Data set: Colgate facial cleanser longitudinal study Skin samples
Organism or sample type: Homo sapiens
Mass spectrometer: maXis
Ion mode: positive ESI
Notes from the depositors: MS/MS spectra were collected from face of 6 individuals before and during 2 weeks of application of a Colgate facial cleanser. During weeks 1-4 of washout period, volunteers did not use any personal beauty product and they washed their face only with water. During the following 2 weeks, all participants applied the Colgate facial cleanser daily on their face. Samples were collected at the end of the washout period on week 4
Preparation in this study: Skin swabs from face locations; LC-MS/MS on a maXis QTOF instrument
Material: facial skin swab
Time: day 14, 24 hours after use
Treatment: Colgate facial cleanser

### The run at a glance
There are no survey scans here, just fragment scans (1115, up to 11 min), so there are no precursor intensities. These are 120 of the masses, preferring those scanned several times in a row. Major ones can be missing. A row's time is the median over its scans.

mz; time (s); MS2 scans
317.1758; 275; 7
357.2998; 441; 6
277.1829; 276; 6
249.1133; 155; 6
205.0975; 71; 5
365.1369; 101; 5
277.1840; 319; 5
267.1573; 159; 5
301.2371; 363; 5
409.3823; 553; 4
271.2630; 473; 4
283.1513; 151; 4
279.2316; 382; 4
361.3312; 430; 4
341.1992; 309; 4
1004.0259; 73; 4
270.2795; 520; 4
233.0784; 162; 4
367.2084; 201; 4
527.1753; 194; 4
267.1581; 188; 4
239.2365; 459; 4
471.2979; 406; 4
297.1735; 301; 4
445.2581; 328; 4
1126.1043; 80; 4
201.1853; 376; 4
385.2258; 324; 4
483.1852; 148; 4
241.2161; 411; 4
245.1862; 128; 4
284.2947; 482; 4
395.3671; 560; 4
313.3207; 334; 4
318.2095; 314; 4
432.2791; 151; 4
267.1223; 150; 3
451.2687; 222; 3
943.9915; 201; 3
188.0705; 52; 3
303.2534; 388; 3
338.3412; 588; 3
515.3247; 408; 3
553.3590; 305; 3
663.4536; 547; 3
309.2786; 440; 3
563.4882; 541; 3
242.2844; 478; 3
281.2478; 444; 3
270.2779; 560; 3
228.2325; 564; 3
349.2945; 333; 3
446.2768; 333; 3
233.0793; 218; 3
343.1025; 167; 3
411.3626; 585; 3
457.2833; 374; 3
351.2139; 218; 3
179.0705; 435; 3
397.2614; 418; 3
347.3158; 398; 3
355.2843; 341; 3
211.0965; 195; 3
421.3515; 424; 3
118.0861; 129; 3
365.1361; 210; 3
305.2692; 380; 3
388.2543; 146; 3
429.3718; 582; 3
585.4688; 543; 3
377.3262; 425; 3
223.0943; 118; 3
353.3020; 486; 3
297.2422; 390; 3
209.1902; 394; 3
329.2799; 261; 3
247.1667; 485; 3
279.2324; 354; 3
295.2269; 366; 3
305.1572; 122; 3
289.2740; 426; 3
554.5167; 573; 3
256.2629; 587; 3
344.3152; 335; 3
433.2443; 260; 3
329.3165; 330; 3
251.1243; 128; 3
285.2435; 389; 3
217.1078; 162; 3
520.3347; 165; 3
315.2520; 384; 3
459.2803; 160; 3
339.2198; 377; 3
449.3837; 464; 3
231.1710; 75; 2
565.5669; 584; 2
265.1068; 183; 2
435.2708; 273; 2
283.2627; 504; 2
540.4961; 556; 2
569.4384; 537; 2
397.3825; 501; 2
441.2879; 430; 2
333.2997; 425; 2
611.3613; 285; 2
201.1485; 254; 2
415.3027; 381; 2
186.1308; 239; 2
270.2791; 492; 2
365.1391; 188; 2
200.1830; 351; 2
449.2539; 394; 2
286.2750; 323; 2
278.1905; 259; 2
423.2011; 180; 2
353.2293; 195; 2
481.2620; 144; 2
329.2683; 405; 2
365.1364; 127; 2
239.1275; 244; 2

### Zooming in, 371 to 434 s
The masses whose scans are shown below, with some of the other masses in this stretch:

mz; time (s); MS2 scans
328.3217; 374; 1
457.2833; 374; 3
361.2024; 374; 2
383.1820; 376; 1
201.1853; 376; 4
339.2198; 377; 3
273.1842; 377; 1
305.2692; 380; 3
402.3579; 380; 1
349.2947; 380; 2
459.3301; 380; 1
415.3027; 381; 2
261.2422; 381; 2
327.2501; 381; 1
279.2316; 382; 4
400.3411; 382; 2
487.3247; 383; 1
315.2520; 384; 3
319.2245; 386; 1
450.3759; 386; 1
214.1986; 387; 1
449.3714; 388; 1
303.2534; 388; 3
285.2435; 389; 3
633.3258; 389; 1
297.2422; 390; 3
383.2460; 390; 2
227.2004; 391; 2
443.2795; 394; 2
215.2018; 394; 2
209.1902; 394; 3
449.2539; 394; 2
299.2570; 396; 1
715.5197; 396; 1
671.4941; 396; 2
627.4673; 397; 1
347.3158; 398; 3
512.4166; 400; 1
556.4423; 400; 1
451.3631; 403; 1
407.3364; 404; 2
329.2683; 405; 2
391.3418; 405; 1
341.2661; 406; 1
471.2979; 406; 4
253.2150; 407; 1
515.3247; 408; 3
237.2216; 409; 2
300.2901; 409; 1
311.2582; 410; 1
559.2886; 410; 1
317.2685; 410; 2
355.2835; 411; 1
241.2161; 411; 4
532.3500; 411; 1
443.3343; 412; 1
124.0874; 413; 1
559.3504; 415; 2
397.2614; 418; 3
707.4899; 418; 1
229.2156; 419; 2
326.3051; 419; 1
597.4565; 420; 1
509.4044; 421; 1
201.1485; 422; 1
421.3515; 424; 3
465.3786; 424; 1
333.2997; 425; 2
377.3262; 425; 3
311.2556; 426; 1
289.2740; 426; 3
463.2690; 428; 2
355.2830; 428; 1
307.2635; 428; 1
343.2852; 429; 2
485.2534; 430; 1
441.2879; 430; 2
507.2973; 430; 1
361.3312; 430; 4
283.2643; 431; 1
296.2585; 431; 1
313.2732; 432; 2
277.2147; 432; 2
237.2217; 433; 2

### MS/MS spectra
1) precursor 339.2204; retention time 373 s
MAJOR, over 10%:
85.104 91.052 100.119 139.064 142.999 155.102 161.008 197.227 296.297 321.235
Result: Best ion formula, uncertain: C16H35O5S+. This scan alone may not settle the call. Some main peaks are unassigned, so the spectrum may be mixed.

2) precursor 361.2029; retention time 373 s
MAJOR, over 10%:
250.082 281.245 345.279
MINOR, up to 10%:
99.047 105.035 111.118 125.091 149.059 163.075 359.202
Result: Best ion formula, uncertain: C16H34NaO5S+. Another ion of the same compound would help confirm this.
Peaks: 105.035: C4H9OS+; 281.245: C16H34NaO2+ loss of SO3

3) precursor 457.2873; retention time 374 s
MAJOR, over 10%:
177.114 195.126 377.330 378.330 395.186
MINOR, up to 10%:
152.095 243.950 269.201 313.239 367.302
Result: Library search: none. Formula: undetermined. Mass differences fit SO3 to 377.330.

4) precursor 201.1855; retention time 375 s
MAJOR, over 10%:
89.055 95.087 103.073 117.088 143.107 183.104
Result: Ion formula C12H25O2+; adduct and structure open. This scan alone may not settle the call.

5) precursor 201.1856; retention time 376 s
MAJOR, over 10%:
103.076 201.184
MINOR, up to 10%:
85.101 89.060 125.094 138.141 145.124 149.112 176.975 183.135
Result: Best ion formula, uncertain: C12H25O2+.
Peaks: 85.101: C6H13+; 103.076: C5H11O2+ loss of C7H14; 201.184: C12H25O2+ precursor
Structure candidates for C12H24O2 [M+H]+, most likely first: Decyl acetate, CCCCCCCCCCOC(C)=O, p=0.38; other, p=0.62

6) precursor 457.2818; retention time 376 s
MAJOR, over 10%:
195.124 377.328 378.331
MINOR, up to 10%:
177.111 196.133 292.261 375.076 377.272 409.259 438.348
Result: Best ion formula, uncertain: C21H45O8S+.
Peaks: 177.111: C8H17O4+; 195.124: C8H19O5+; 377.272: C20H41O4S+ loss of CH4O4; 377.328: C21H45O5+ loss of SO3; 409.259: C20H41O6S+ loss of CH4O2
Structure candidates for C21H44O8S [M+H]+, most likely first: CCCCCCCCCCCCCOCCOCCOCCOCCOS(=O)(=O)O, p=0.38; CCCCCCCCCCCCOCCOCCOCCOCC(C)OS(=O)(=O)O, p=0.05; other, p=0.57

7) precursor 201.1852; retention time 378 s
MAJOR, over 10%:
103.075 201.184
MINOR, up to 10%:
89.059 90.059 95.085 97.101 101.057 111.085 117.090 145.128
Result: Likely Dodecanoic acid, CCCCCCCCCCCC(=O)O or a close isomer (C12H24O2, [M+H]+). Class: Fatty Acyls.
Peaks: 95.085: C7H11+; 97.101: C7H13+; 103.075: C5H11O2+ loss of C7H14; 117.090: C6H13O2+ loss of C6H12; 201.184: C12H25O2+ precursor

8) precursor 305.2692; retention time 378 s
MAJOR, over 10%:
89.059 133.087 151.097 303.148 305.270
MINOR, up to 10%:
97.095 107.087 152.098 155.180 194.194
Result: Ion C17H37O4+, likely [M+H]+ of C17H36O4; structure open. This scan alone may not settle the call.
Peaks: 151.097: C6H15O4+; 155.180: C11H23+; 305.270: C17H37O4+ precursor
Structure candidates for C17H36O4 [M+H]+, most likely first: 2-[2-(2-undecoxyethoxy)ethoxy]ethanol, CCCCCCCCCCCOCCOCCOCCO, p=0.25; 2-[2-[2-(3-methyldecoxy)ethoxy]ethoxy]ethanol, CCCCCCCC(C)CCOCCOCCOCCO, p=0.05; 2-[2-[2-(2-methyldecoxy)ethoxy]ethoxy]ethanol, CCCCCCCCC(C)COCCOCCOCCO, p=0.04; other, p=0.66

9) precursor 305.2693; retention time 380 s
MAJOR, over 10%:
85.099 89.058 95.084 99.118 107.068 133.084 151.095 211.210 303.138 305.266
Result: Ion formula C17H37O4+; adduct and structure open. This scan alone may not settle the call. Some main peaks are unassigned, so the spectrum may be mixed.

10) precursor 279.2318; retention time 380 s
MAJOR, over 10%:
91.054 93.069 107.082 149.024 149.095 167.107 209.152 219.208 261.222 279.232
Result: Ion formula C18H31O2+; adduct and structure open. This scan alone may not settle the call.

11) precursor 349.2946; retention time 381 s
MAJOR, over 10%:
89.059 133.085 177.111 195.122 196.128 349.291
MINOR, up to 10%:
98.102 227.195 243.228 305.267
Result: Ion C19H41O5+, likely [M+H]+ of C19H40O5; structure open. This scan alone may not settle the call.
Peaks: 195.122: C8H19O5+; 305.267: C17H37O4+ loss of C2H4O; 349.291: C19H41O5+ precursor
Structure candidates for C19H40O5 [M+H]+, most likely first: 2-[2-[2-(2-undecoxyethoxy)ethoxy]ethoxy]ethanol, CCCCCCCCCCCOCCOCCOCCOCCO, p=0.30; 2-[2-[2-[2-(2-methyldecoxy)ethoxy]ethoxy]ethoxy]ethanol, CCCCCCCCC(C)COCCOCCOCCOCCO, p=0.05; 2-[2-[2-[2-(3-methyldecoxy)ethoxy]ethoxy]ethoxy]ethanol, CCCCCCCC(C)CCOCCOCCOCCOCCO, p=0.05; 2-[2-[2-(2-undecan-5-yloxyethoxy)ethoxy]ethoxy]ethanol, CCCCCCC(CCCC)OCCOCCOCCOCCO, p=0.05; other, p=0.55

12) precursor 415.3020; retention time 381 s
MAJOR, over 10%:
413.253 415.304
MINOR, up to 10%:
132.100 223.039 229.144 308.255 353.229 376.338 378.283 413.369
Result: Ion formula C21H44NaO6+; adduct and structure open. Another ion of the same compound would help confirm this.

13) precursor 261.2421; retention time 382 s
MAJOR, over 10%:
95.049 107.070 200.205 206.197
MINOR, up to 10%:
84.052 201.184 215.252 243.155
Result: Best ion formula, uncertain: C15H33O3+.
Peaks: 107.070: C4H11O3+; 201.184: C12H25O2+ loss of C3H8O

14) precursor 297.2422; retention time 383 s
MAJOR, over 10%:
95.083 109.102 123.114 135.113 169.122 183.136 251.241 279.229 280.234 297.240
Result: Ion formula C18H33O3+; adduct and structure open.

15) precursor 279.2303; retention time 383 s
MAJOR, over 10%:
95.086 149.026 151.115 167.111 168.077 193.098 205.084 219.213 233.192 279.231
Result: Ion formula C18H31O2+; adduct and structure open. This scan alone may not settle the call.

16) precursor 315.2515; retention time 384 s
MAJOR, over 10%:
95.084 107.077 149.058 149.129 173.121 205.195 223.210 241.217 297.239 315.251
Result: Ion formula C18H35O4+; adduct and structure open.

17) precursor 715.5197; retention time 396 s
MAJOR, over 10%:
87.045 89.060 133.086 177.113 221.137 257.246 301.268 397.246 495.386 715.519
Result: Ion C36H75O13+, likely [M+H]+ of C36H74O13; structure open. Class: Organooxygen compounds.
Peaks: 87.045: C4H7O2+; 89.060: C4H9O2+; 133.086: C6H13O3+; 221.137: C10H21O5+; 257.246: C16H33O2+; 495.386: C26H55O8+; 715.519: C36H75O13+ precursor
Structure candidates for C36H74O13 [M+H]+, most likely first: CCCCCCCCCCCCOCCOCCOCCOCCOCCOCCOCCOCCOCCOCCOCCOCCO, p=0.47; CCCCCCCCCCCCOCCCOCOCCOCCOCCOCCOCCOCCOCCOCCOCCOCCO, p=0.04; other, p=0.49

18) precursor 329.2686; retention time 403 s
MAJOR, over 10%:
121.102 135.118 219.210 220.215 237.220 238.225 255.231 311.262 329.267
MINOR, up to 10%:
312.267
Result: Likely the lipid MG 16:1 (C19H36O4, [M+H]+).
Peaks: 135.118: C10H15+; 219.210: C16H27+; 237.220: C16H29O+ loss of C3H8O3; 255.231: C16H31O2+ loss of C3H6O2; 329.267: C19H37O4+ precursor

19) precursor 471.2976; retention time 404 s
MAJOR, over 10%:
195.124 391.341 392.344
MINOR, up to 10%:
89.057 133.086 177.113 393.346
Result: Likely CCCCCCCCCCCCCCOCCOCCOCCOCCOS(=O)(=O)O or a close isomer (C22H46O8S, [M+H]+). Class: Organic sulfuric acids and derivatives.
Peaks: 133.086: C6H13O3+; 195.124: C8H19O5+; 391.341: C22H47O5+ loss of SO3

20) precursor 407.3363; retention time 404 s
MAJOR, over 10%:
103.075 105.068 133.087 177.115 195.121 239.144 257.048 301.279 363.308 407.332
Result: Ion formula C22H47O6+; adduct and structure open.

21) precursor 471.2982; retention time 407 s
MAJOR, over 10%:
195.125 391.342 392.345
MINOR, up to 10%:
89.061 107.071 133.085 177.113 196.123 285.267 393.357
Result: Ion C22H47O8S+, likely [M+H]+ of C22H46O8S; structure open. This scan alone may not settle the call.
Peaks: 107.071: C4H11O3+; 133.085: C6H13O3+; 177.113: C8H17O4+; 391.342: C22H47O5+ loss of SO3
Structure candidates for C22H46O8S [M+H]+, most likely first: CCCCCCCCCCCCCCOCCOCCOCCOCCOS(=O)(=O)O, p=0.43; other, p=0.57

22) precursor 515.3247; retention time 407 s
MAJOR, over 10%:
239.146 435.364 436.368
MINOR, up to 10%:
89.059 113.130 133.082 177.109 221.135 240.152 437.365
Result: [M+H]+ of C24H50O9S; a weak lead is CCCCCCCCCCCCCCOCCOCCOCCOCCOCCOS(=O)(=O)O or something close to it.
Peaks: 239.146: C14H23OS+; 435.364: C24H51O6+ loss of SO3

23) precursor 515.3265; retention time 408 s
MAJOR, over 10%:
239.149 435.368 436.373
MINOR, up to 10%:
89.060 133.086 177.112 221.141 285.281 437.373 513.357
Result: [M+H]+ of C24H50O9S; a weak lead is CCCCCCCCCCCCCCOCCOCCOCCOCCOCCOS(=O)(=O)O or something close to it. Class: Organic sulfuric acids and derivatives.
Peaks: 89.060: C4H9O2+; 133.086: C6H13O3+; 239.149: C10H23O6+; 435.368: C24H51O6+ loss of SO3

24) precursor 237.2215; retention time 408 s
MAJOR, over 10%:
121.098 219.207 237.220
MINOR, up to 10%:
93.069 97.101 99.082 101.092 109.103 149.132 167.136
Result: Ion formula C16H29O+; adduct and structure open.

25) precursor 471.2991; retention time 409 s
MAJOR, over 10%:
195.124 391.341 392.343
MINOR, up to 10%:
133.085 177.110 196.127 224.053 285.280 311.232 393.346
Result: Best ion formula, uncertain: C22H47O8S+. Another ion of the same compound would help confirm this.
Peaks: 391.341: C22H47O5+ loss of SO3

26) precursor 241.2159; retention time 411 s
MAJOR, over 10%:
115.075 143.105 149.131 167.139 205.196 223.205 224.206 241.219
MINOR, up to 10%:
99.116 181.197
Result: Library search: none. Candidate ion formulas, none certain: C15H29O2+ 0.90. The first would be C15H28O2 as [M+H]+. Under C15H29O2+: peaks explained: 223.205 C15H27O+, 205.196 C15H25+, 143.105 C8H15O2+, 115.075 C6H11O2+, 99.116 C7H15+. Mass differences fit H2O to 223.205, 2 H2O to 205.196.

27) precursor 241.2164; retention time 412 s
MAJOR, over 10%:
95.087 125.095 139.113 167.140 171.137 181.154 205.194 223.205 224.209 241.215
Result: Ion formula C15H29O2+; adduct and structure open. This scan alone may not settle the call.
Peaks: 95.087: C7H11+; 125.095: C8H13O+; 171.137: C10H19O2+ loss of C5H10; 205.194: C15H25+ loss of 2 H2O; 223.205: C15H27O+ loss of H2O; 241.215: C15H29O2+ precursor
Structure candidates for C15H28O2 [M+H]+, most likely first: 6-decyloxan-2-one, CCCCCCCCCCC1CCCC(=O)O1, p=0.16; Cyclopentadecanolide, O=C1CCCCCCCCCCCCCCO1, p=0.04; 5-undecyloxolan-2-one, CCCCCCCCCCCC1CCC(=O)O1, p=0.03; other, p=0.77

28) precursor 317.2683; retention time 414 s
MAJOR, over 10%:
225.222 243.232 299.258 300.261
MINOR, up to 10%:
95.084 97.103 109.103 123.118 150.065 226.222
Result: Ion C18H37O4+, likely [M+H]+ of C18H36O4; structure open. This scan alone may not settle the call.
Peaks: 123.118: C9H15+; 225.222: C15H29O+ loss of C3H8O3; 243.232: C15H31O2+ loss of C3H6O2; 299.258: C18H35O3+ loss of H2O

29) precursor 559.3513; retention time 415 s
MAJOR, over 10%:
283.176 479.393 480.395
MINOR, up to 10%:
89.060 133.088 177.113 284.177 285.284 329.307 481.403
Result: [M+H]+ of C26H54O10S; a weak lead is CCCCCCCCCCCCCCOCCOCCOCCOCCOCCOCCOS(=O)(=O)O or something close to it. Class: Organic sulfuric acids and derivatives.
Peaks: 89.060: C4H9O2+; 177.113: C8H17O4+; 283.176: C12H27O7+; 479.393: C26H55O7+ loss of SO3

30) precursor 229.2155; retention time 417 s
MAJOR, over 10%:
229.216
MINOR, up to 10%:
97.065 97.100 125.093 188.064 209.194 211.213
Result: Ion formula C14H29O2+; adduct and structure open. May be an in-source fragment.

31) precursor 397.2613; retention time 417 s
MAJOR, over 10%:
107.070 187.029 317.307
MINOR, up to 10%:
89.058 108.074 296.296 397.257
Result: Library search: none. Formula: undetermined. Mass differences fit SO3 to 317.307. By mass alone: 107.070 C4H11O3+.

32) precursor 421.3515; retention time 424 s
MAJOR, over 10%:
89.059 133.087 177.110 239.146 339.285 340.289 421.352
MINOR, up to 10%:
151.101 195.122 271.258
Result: Best ion formula, uncertain: C23H49O6+. This scan alone may not settle the call.

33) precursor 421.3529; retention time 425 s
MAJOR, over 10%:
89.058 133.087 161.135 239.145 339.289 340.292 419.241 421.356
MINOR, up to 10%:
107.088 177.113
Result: Ion C23H49O6+, likely [M+H]+ of C23H48O6; structure open. This scan alone may not settle the call.
Peaks: 339.289: C21H39O3+; 421.356: C23H49O6+ precursor
Structure candidates for C23H48O6 [M+H]+, most likely first: 2-[2-[2-[2-(2-tridecoxyethoxy)ethoxy]ethoxy]ethoxy]ethanol, CCCCCCCCCCCCCOCCOCCOCCOCCOCCO, p=0.30; CCCCCCCOCCOCCOCCOCCOCCOCCCCCC, p=0.08; CCCCCCCCOCCOCCOCCOCCOCCOCCCCC, p=0.08; CCC(CCCCCCOCCOCCOCCOCCOCCO)CC(C)C, p=0.04; CCCCCCCC(CCCCC)OCCOCCOCCOCCOCCO, p=0.04; other, p=0.46

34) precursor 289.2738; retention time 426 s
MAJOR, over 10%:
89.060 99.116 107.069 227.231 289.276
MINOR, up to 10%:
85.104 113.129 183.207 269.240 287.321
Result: Ion C17H37O3+, likely [M+H]+ of C17H36O3; structure open. This scan alone may not settle the call.
Peaks: 99.116: C7H15+; 107.069: C4H11O3+; 289.276: C17H37O3+ precursor
Structure candidates for C17H36O3 [M+H]+, most likely first: 2-(2-tridecoxyethoxy)ethanol, CCCCCCCCCCCCCOCCOCCO, p=0.10; other, p=0.90

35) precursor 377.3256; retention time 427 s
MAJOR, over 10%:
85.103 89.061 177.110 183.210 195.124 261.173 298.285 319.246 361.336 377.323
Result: Best ion formula, uncertain: C21H45O5+.

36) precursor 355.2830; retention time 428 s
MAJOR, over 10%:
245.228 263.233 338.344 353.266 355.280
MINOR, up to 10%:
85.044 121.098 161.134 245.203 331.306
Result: Best ion formula, uncertain: C19H40NaO4+. Another ion of the same compound would help confirm this.

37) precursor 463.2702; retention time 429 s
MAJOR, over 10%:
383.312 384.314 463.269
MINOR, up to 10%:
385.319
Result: Likely 2-[2-(2-pentadecoxyethoxy)ethoxy]ethyl hydrogen sulfate, CCCCCCCCCCCCCCCOCCOCCOCCOS(=O)(=O)O or a close isomer (C21H44O7S, [M+Na]+).
Peaks: 383.312: C21H44NaO4+ loss of SO3; 463.269: C21H44NaO7S+ precursor

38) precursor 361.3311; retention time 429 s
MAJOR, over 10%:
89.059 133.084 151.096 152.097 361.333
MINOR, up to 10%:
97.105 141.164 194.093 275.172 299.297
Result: [M+H]+ of C21H44O4; a weak lead is 2-[2-(2-pentadecoxyethoxy)ethoxy]ethanol, CCCCCCCCCCCCCCCOCCOCCOCCO or something close to it. This scan alone may not settle the call.
Peaks: 141.164: C10H21+; 151.096: C6H15O4+; 361.333: C21H45O4+ precursor

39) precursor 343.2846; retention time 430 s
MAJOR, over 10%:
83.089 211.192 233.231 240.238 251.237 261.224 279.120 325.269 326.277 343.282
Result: Ion C20H39O4+, likely [M+H]+ of C20H38O4; structure open.

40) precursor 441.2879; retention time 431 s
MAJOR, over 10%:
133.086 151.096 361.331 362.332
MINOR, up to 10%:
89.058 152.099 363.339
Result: Appears at about the same time as scan 37, and together they fit one molecule, C21H44O7S, as [M+Na]+ there and [M+H]+ here. [M+H]+ of C21H44O7S; a weak lead is 2-[2-(2-pentadecoxyethoxy)ethoxy]ethyl hydrogen sulfate, CCCCCCCCCCCCCCCOCCOCCOCCOS(=O)(=O)O or something close to it. Class: Organic sulfuric acids and derivatives.
Peaks: 133.086: C6H13O3+; 151.096: C6H15O4+; 361.331: C21H45O4+ loss of SO3

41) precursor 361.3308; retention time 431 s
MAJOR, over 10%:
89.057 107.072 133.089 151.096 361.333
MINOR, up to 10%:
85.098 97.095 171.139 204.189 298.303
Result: Ion C21H45O4+, likely [M+H]+ of C21H44O4; structure open. This scan alone may not settle the call.
Peaks: 151.096: C6H15O4+; 171.139: C10H19O2+; 361.333: C21H45O4+ precursor
Structure candidates for C21H44O4 [M+H]+, most likely first: 2-[2-(2-pentadecoxyethoxy)ethoxy]ethanol, CCCCCCCCCCCCCCCOCCOCCOCCO, p=0.39; 1-[2-[2-(2-heptoxyethoxy)ethoxy]ethoxy]octane, CCCCCCCCOCCOCCOCCOCCCCCCC, p=0.03; other, p=0.58

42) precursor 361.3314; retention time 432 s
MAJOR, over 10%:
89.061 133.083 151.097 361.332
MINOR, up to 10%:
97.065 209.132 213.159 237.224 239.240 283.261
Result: Ion C21H45O4+, likely [M+H]+ of C21H44O4; structure open. This scan alone may not settle the call.
Peaks: 97.065: C6H9O+; 151.097: C6H15O4+; 283.261: C18H35O2+; 361.332: C21H45O4+ precursor
Structure candidates for C21H44O4 [M+H]+, most likely first: 2-[2-(2-pentadecoxyethoxy)ethoxy]ethanol, CCCCCCCCCCCCCCCOCCOCCOCCO, p=0.39; 1-[2-[2-(2-pentoxyethoxy)ethoxy]ethoxy]decane, CCCCCCCCCCOCCOCCOCCOCCCCC, p=0.03; other, p=0.58

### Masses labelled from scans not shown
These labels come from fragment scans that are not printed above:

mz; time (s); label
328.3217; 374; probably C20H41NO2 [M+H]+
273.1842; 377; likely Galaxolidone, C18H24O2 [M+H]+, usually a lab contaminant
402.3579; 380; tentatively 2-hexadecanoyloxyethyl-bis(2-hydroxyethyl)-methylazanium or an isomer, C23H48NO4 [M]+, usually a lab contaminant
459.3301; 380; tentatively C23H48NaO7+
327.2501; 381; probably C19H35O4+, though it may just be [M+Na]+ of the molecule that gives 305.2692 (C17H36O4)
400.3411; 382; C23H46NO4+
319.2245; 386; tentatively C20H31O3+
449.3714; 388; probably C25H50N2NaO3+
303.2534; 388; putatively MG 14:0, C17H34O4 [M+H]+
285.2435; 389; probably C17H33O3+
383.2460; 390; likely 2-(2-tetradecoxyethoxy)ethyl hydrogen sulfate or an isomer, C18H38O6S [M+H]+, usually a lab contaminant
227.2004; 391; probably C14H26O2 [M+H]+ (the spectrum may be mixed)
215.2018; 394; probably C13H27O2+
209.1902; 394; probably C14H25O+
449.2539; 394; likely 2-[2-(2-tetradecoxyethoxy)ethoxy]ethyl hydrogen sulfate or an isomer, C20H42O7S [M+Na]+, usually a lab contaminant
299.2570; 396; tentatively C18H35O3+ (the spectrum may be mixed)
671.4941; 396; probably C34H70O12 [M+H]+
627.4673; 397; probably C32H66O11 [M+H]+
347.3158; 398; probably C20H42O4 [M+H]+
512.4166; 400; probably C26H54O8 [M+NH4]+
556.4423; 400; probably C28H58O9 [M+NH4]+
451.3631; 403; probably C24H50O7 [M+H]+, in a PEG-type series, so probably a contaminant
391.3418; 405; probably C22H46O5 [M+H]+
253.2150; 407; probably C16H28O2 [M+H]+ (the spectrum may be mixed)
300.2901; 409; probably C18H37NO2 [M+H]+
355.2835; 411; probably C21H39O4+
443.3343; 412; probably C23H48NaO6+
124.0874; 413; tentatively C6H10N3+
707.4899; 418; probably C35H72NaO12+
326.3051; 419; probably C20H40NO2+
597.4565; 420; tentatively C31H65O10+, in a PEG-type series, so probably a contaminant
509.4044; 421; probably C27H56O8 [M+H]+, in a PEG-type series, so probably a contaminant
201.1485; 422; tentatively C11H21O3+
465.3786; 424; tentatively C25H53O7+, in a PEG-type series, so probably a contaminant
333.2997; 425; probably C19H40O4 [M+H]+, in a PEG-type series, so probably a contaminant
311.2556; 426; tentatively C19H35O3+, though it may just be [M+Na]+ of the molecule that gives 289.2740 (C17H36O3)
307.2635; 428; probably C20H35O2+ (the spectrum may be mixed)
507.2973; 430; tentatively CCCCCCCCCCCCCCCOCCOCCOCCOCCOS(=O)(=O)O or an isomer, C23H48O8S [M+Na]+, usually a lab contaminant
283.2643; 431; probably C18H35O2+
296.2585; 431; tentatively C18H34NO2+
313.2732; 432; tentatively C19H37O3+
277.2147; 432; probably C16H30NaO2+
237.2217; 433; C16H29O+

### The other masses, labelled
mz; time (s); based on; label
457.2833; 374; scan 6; tentatively C21H45O8S+
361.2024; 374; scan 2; tentatively C16H34NaO5S+
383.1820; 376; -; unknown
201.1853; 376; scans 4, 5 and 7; likely Dodecanoic acid or an isomer, C12H24O2 [M+H]+
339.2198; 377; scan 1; tentatively C16H35O5S+ (the spectrum may be mixed)
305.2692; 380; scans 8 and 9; probably C17H36O4 [M+H]+
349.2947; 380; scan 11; probably C19H40O5 [M+H]+
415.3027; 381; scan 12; probably C21H44NaO6+
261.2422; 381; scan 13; tentatively C15H33O3+
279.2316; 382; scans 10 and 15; probably C18H31O2+
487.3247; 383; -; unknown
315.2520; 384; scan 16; probably C18H35O4+
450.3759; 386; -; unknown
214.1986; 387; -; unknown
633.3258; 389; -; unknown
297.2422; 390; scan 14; probably C18H33O3+
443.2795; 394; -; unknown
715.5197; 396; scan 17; probably C36H74O13 [M+H]+
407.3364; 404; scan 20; probably C22H47O6+, in a PEG-type series, so probably a contaminant
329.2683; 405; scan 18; likely MG 16:1, C19H36O4 [M+H]+
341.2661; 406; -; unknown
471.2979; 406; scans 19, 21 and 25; likely CCCCCCCCCCCCCCOCCOCCOCCOCCOS(=O)(=O)O or an isomer, C22H46O8S [M+H]+, usually a lab contaminant
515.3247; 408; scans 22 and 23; tentatively CCCCCCCCCCCCCCOCCOCCOCCOCCOCCOS(=O)(=O)O or an isomer, C24H50O9S [M+H]+, usually a lab contaminant
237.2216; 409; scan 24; probably C16H29O+
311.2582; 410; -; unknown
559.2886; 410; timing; probably [M+2Na-H]+ of the molecule that gives 515.3247 (tentatively CCCCCCCCCCCCCCOCCOCCOCCOCCOCCOS(=O)(=O)O or an isomer), usually a lab contaminant
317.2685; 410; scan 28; probably C18H36O4 [M+H]+
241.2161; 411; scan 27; probably C15H29O2+
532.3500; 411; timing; probably [M+NH4]+ of the molecule that gives 515.3247 (tentatively CCCCCCCCCCCCCCOCCOCCOCCOCCOCCOS(=O)(=O)O or an isomer), usually a lab contaminant
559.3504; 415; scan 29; tentatively CCCCCCCCCCCCCCOCCOCCOCCOCCOCCOCCOS(=O)(=O)O or an isomer, C26H54O10S [M+H]+, usually a lab contaminant
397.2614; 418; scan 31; unknown
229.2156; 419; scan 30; probably C14H29O2+
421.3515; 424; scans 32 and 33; probably C23H48O6 [M+H]+, in a PEG-type series, so probably a contaminant
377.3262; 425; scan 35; tentatively C21H45O5+, in a PEG-type series, so probably a contaminant
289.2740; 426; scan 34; probably C17H36O3 [M+H]+, in a PEG-type series, so probably a contaminant
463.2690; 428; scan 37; likely 2-[2-(2-pentadecoxyethoxy)ethoxy]ethyl hydrogen sulfate or an isomer, C21H44O7S [M+Na]+, usually a lab contaminant
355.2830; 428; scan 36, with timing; probably [M+Na]+ of the molecule that gives 333.2997 (C19H40O4), in a PEG-type series, so probably a contaminant
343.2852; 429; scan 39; probably C20H38O4 [M+H]+
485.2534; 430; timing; probably [M+2Na-H]+ of the molecule that gives 463.2690 (C21H44O7S), usually a lab contaminant
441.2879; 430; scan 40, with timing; probably [M+H]+ of the molecule that gives 463.2690 (C21H44O7S), usually a lab contaminant
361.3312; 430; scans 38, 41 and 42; tentatively 2-[2-(2-pentadecoxyethoxy)ethoxy]ethanol or an isomer, C21H44O4 [M+H]+, usually a lab contaminant

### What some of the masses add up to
- At 408 s, 3 masses probably come from one molecule, tentatively CCCCCCCCCCCCCCOCCOCCOCCOCCOCCOS(=O)(=O)O or an isomer (C24H50O9S), usually a lab contaminant: 515.3247 [M+H]+, 532.3500 [M+NH4]+ and 559.2886 [M+2Na-H]+.
- At 425 s, 2 masses probably come from one molecule, C19H40O4, in a PEG-type series, so probably a contaminant: 333.2997 [M+H]+ and 355.2830 [M+Na]+.
- At 428 s, 3 masses probably come from one molecule, likely 2-[2-(2-pentadecoxyethoxy)ethoxy]ethyl hydrogen sulfate or an isomer (C21H44O7S), usually a lab contaminant: 463.2690 [M+Na]+, 441.2879 [M+H]+ and 485.2534 [M+2Na-H]+.